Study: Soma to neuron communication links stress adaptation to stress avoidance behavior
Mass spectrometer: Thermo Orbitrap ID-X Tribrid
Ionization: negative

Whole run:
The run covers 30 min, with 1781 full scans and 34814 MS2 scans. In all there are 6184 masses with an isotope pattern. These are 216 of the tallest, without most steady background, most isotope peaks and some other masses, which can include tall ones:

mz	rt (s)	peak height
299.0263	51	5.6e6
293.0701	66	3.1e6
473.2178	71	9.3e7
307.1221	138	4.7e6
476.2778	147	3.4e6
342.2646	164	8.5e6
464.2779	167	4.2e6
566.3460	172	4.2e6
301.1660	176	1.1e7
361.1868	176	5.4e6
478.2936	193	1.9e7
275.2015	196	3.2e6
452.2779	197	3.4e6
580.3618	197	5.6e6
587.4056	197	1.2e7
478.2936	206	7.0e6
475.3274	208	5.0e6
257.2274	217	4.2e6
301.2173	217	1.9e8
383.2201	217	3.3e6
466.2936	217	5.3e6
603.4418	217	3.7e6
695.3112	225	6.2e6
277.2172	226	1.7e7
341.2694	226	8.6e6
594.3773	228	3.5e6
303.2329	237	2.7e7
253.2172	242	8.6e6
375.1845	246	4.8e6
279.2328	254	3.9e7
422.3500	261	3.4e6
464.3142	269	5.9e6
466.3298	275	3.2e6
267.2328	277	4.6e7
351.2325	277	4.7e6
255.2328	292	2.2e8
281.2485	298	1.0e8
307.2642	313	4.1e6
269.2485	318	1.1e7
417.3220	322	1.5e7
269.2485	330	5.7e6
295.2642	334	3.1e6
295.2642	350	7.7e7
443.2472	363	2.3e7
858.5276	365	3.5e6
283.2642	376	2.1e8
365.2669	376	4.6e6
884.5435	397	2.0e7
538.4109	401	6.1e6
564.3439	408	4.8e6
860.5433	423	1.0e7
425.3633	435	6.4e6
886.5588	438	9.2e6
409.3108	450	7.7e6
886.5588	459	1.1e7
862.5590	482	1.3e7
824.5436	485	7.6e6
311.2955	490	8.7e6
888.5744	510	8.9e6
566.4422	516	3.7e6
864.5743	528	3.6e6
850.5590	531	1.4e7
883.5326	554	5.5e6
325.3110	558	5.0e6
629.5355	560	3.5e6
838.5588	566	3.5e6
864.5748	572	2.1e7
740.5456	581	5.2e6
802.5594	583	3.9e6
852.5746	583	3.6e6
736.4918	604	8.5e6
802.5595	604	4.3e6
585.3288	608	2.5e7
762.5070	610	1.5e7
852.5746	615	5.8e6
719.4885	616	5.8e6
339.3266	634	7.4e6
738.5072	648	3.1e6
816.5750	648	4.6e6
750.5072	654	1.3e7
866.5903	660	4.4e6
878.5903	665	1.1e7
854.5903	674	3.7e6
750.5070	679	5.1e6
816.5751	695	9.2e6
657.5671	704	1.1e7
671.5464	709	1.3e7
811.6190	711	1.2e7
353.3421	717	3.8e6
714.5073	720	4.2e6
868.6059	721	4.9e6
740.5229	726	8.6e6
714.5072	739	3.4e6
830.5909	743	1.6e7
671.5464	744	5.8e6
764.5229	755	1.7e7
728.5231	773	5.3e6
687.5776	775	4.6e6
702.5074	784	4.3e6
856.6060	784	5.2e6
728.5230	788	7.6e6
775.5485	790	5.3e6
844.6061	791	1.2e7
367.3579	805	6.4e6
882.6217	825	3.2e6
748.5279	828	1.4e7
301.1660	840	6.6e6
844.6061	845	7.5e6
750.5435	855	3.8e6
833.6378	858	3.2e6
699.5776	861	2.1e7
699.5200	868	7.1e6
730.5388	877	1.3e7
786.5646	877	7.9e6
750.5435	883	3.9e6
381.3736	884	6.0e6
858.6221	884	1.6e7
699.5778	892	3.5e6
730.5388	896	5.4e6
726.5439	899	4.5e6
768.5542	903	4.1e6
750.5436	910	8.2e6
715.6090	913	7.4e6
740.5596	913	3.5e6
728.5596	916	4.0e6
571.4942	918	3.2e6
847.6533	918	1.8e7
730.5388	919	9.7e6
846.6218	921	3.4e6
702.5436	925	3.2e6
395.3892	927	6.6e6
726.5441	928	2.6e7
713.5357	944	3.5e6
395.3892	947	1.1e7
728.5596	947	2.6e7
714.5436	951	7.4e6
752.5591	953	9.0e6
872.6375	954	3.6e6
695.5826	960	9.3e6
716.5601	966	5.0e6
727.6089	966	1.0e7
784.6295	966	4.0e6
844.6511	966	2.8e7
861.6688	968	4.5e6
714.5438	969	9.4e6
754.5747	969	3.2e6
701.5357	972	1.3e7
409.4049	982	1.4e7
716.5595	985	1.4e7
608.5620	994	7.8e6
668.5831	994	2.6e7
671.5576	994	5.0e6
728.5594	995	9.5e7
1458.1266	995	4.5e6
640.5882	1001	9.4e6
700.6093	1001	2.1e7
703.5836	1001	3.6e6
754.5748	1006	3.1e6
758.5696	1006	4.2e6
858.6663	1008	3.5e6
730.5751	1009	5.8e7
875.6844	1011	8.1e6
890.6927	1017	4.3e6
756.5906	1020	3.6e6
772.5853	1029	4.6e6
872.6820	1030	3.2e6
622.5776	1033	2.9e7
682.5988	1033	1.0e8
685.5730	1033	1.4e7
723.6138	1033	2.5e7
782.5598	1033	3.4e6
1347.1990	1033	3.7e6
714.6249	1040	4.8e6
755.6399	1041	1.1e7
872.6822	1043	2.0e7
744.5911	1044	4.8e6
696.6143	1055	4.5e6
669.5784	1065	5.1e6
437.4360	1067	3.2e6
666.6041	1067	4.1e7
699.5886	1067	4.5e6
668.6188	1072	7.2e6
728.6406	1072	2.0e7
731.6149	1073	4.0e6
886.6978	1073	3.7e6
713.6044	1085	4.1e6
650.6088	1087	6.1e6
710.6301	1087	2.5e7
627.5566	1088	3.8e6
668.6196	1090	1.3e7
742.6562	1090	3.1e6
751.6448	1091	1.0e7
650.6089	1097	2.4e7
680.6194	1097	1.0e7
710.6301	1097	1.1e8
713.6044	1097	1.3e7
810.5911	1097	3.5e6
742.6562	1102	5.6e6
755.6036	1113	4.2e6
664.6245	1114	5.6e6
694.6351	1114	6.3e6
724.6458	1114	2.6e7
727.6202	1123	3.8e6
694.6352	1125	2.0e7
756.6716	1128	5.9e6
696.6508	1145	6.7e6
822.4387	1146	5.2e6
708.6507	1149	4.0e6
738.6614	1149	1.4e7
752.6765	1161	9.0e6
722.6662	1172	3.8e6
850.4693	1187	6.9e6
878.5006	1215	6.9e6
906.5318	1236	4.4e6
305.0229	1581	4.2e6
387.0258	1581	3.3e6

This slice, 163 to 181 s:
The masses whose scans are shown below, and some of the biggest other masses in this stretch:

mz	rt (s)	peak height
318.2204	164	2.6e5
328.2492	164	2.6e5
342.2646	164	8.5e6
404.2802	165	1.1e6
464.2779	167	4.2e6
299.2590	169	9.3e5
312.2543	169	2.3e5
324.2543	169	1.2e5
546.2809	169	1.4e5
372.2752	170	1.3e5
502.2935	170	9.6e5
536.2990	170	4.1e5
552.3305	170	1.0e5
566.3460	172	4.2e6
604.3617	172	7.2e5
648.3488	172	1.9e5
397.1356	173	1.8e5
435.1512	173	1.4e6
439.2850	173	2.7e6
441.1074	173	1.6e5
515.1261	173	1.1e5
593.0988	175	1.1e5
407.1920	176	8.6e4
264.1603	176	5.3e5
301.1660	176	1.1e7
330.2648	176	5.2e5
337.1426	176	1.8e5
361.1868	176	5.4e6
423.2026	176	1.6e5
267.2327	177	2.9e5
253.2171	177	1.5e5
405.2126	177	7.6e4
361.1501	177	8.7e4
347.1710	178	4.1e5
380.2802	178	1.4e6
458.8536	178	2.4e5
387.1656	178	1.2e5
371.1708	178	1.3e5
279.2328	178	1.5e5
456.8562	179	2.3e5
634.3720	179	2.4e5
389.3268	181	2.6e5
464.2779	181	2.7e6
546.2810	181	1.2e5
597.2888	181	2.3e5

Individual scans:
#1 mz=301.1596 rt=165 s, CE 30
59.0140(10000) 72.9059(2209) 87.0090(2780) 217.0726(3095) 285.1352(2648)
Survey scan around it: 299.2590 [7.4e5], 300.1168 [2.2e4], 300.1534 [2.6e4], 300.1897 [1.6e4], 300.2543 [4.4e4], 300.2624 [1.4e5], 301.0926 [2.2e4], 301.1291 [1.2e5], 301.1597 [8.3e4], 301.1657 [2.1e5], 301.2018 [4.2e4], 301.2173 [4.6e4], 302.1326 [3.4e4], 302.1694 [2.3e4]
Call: Formula: undetermined. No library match. The spectrum may be mixed.

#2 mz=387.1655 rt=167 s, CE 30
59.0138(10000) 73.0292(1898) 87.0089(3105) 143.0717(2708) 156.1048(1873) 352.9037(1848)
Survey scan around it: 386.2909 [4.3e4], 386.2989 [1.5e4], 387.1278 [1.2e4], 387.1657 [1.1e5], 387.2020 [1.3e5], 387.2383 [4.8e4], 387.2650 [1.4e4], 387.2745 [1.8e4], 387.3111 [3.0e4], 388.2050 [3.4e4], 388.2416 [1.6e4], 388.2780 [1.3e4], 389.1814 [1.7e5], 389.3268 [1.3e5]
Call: Composition C18H27O9-; not identified further. Confidence 0.99.
Fragment ions:
  m/z 59.0138 C2H3O2-
  m/z 73.0292 C3H5O2-
  m/z 87.0089 C3H3O3-
  m/z 143.0717 C7H11O3-

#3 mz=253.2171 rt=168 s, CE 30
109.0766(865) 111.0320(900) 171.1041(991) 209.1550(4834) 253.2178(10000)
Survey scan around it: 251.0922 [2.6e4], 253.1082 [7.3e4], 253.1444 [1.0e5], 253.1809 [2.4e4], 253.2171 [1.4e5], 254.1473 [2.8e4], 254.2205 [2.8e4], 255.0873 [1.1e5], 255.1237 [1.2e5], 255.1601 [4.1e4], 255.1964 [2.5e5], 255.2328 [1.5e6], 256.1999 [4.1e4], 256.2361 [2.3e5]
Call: C16H29O2-; most likely C16H30O2 as [M-H]-. No structure assigned. Confidence 0.77. The spectrum may be mixed.
Fragment ions:
  m/z 209.1550 C13H21O2-
  m/z 253.2178 C16H29O2- precursor

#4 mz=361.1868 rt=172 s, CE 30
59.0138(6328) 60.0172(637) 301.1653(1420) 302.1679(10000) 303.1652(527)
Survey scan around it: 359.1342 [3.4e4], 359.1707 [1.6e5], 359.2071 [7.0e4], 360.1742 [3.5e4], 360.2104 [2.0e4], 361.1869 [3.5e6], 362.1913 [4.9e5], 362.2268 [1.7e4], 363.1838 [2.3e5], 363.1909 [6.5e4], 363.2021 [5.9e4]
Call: Best ion formula, uncertain: C17H29O8-. This ion alone may not settle the call. Much of the strong signal is not assigned to this ion.

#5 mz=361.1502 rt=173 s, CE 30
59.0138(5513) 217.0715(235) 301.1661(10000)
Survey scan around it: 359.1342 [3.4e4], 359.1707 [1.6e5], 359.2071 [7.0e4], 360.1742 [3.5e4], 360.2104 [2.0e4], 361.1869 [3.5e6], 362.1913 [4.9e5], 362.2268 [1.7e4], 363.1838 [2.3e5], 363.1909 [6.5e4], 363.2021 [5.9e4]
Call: Best ion formula, uncertain: C16H25O9-. This ion alone may not settle the call. Confidence 0.79. The spectrum may be mixed.
Fragment ions:
  m/z 59.0138 C2H3O2-

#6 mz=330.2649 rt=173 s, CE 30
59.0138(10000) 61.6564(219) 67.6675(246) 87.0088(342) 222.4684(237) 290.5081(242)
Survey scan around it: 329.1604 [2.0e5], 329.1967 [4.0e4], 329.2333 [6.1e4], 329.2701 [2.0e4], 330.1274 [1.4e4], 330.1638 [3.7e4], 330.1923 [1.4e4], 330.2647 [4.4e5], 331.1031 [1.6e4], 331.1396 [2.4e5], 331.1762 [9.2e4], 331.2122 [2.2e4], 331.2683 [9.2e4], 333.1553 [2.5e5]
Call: Composition C18H36NO4-; not identified further. This scan alone may not settle the call. Confidence 0.96.
Fragment ions:
  m/z 59.0138 C2H3O2-

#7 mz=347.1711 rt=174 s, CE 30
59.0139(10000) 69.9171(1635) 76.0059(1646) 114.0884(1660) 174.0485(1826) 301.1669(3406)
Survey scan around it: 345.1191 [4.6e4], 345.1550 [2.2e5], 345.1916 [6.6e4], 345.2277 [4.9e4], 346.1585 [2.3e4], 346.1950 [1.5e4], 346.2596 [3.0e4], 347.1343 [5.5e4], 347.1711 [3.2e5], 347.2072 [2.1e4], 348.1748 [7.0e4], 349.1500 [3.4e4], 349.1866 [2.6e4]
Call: Appears at about the same time as scan 4, and the two masses fit one molecule, C15H26O6, as [M+CH3COO]- there and [M+HCOO]- here. The ion is then C16H27O8-.

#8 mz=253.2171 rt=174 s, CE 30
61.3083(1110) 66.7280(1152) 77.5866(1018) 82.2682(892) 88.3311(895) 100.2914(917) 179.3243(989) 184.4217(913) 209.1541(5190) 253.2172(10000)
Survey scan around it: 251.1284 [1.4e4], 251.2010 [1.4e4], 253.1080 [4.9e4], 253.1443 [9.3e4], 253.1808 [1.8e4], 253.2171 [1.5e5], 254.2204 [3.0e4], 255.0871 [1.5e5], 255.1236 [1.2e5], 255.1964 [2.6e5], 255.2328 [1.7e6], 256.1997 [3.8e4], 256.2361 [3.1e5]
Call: Composition C16H29O2-; not identified further. This scan alone may not settle the call. The spectrum may be mixed.

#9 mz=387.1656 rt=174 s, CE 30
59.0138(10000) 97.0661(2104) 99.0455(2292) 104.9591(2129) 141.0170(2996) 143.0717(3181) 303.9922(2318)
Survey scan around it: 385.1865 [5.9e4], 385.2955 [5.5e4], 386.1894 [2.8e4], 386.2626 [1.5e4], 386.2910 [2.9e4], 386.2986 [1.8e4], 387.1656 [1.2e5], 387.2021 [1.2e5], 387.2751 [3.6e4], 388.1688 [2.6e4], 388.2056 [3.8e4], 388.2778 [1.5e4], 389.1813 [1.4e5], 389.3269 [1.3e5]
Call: Best ion formula, uncertain: C18H27O9-. Confidence 0.57. The spectrum may be mixed.
Fragment ions:
  m/z 59.0138 C2H3O2-
  m/z 97.0661 C6H9O-
  m/z 99.0455 C5H7O2-
  m/z 143.0717 C7H11O3-

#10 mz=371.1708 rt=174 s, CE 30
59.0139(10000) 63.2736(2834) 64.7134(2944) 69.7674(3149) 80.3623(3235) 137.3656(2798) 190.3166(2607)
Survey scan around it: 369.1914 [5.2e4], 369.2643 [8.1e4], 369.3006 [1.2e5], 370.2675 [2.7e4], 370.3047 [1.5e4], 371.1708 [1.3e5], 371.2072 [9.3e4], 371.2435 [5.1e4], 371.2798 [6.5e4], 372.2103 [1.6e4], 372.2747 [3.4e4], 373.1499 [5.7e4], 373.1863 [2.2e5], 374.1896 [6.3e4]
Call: Composition C18H27O8-; not identified further. This scan alone may not settle the call. Much of the strong signal is not assigned to this ion. The spectrum may be mixed.

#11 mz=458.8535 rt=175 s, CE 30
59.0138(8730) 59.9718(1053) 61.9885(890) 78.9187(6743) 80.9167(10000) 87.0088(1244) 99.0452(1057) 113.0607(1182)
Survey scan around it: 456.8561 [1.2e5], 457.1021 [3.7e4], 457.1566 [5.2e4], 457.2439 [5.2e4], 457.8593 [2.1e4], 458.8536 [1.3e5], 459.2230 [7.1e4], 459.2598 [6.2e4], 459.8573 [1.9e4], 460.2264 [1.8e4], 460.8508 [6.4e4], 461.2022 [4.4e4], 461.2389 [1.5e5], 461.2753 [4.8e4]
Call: Formula: undetermined. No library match. The spectrum may be mixed.

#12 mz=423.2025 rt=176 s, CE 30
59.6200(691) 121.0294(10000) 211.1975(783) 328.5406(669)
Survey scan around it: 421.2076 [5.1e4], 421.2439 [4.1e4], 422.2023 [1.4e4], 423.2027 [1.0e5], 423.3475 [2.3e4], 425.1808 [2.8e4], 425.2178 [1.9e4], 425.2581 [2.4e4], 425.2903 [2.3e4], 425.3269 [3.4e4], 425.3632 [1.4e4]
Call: Best ion formula, uncertain: C22H31O8-. This scan alone may not settle the call. Confidence 0.89.
Fragment ions:
  m/z 121.0294 C7H5O2-

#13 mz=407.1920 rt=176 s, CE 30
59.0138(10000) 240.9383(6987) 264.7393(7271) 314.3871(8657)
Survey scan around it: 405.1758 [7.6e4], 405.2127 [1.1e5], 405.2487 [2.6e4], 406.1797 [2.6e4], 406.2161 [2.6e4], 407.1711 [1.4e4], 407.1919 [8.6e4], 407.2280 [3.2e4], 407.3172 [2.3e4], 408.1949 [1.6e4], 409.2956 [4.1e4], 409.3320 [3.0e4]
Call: Best ion formula, uncertain: C18H31O10-. Much of the strong signal is not assigned to this ion.

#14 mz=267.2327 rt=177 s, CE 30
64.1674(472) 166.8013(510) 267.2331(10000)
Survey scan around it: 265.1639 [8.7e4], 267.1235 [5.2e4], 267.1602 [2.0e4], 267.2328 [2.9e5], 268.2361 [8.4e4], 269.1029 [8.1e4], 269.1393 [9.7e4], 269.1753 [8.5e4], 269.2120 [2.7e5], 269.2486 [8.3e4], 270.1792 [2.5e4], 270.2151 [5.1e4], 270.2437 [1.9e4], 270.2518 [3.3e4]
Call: Best ion formula, uncertain: C17H31O2-. This scan alone may not settle the call.

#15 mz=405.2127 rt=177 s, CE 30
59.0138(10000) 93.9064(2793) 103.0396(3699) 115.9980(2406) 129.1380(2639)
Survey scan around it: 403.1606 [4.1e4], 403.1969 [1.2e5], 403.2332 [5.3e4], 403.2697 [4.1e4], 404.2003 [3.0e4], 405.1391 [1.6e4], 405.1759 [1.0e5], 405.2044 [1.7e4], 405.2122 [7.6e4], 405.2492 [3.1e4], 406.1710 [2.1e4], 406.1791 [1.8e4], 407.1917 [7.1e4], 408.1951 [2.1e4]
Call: Best ion formula, uncertain: C19H33O9-. Confidence 0.54. The spectrum may be mixed.
Fragment ions:
  m/z 59.0138 C2H3O2-
  m/z 103.0396 C4H7O3-

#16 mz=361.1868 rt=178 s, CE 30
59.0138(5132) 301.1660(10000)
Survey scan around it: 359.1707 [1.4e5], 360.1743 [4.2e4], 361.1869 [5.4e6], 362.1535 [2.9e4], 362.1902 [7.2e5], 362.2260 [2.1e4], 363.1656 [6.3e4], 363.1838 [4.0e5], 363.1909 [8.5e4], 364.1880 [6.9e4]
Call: Composition C17H29O8-; not identified further. This scan alone may not settle the call. Confidence 0.93.
Fragment ions:
  m/z 59.0138 C2H3O2-
  m/z 301.1660 C15H25O6-

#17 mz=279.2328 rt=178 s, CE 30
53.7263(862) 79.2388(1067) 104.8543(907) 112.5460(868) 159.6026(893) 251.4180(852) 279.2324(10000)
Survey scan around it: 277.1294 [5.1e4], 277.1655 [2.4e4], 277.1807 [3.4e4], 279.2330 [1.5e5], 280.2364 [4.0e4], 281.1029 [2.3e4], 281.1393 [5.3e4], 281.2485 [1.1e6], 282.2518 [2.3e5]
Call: Composition C18H31O2-; not identified further. This ion alone may not settle the call.

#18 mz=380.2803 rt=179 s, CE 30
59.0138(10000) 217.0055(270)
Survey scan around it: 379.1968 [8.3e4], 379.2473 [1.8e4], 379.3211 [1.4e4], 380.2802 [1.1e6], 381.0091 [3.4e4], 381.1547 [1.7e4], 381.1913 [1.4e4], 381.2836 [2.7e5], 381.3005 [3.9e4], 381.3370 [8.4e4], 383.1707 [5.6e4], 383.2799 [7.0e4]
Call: Composition C22H38NO4-; not identified further. Confidence 0.98.
Fragment ions:
  m/z 59.0138 C2H3O2-

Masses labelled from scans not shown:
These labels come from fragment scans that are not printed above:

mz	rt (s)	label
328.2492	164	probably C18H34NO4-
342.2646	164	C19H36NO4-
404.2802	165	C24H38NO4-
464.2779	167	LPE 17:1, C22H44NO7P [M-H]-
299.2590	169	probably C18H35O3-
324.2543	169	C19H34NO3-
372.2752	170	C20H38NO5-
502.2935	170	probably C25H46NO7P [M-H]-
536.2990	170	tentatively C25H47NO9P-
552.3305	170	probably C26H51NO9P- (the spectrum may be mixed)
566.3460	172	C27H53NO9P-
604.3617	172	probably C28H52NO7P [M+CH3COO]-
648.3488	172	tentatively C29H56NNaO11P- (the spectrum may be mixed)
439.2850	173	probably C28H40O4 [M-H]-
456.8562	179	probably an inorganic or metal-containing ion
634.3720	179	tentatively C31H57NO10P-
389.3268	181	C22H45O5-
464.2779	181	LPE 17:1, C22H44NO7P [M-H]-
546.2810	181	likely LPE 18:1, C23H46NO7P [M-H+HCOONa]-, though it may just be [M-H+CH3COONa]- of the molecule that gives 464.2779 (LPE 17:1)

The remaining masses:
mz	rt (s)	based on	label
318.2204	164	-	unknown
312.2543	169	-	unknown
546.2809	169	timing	probably [M-H+CH3COONa]- of the molecule that gives 464.2779 (LPE 17:1)
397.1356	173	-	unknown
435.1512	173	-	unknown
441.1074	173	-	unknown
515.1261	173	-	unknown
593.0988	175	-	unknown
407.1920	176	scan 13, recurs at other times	tentatively C18H31O10- (the spectrum may be mixed) (perhaps background, or a peak's tail)
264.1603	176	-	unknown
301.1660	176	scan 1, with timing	probably [M-H]- of the molecule that gives 361.1868 (tentatively C15H26O6)
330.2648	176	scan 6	probably C18H36NO4-
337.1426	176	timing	probably [M+Cl]- of the molecule that gives 361.1868 (tentatively C15H26O6)
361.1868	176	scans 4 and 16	tentatively C17H29O8- (the spectrum may be mixed), which with 301.1660, 347.1710 and 337.1426 fits [M+CH3COO]- of C15H26O6
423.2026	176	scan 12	tentatively C22H31O8-
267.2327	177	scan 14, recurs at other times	tentatively C17H31O2- (perhaps background, or a peak's tail)
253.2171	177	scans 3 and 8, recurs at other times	probably C16H30O2 [M-H]- (the spectrum may be mixed) (perhaps background, or a peak's tail)
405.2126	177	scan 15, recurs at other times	tentatively C19H33O9- (the spectrum may be mixed) (perhaps background, or a peak's tail)
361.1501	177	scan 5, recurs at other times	tentatively C16H25O9- (the spectrum may be mixed) (perhaps background, or a peak's tail)
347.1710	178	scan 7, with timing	probably [M+HCOO]- of the molecule that gives 361.1868 (tentatively C15H26O6)
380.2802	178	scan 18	C22H38NO4-
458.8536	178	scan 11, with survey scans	probably an isotope peak of 456.8562
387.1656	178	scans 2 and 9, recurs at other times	C18H27O9- (perhaps background, or a peak's tail)
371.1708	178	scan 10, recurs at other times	probably C18H27O8- (the spectrum may be mixed) (perhaps background, or a peak's tail)
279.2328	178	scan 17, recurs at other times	probably C18H31O2- (perhaps background, or a peak's tail)
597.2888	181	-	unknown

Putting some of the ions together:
- At 167 s, 2 masses probably come from one molecule, LPE 17:1 (C22H44NO7P): 464.2779 [M-H]- and 546.2809 [M-H+CH3COONa]-.
- At 176 s, 4 masses probably come from one molecule, C15H26O6: 361.1868 [M+CH3COO]-, 301.1660 [M-H]-, 347.1710 [M+HCOO]- and 337.1426 [M+Cl]-.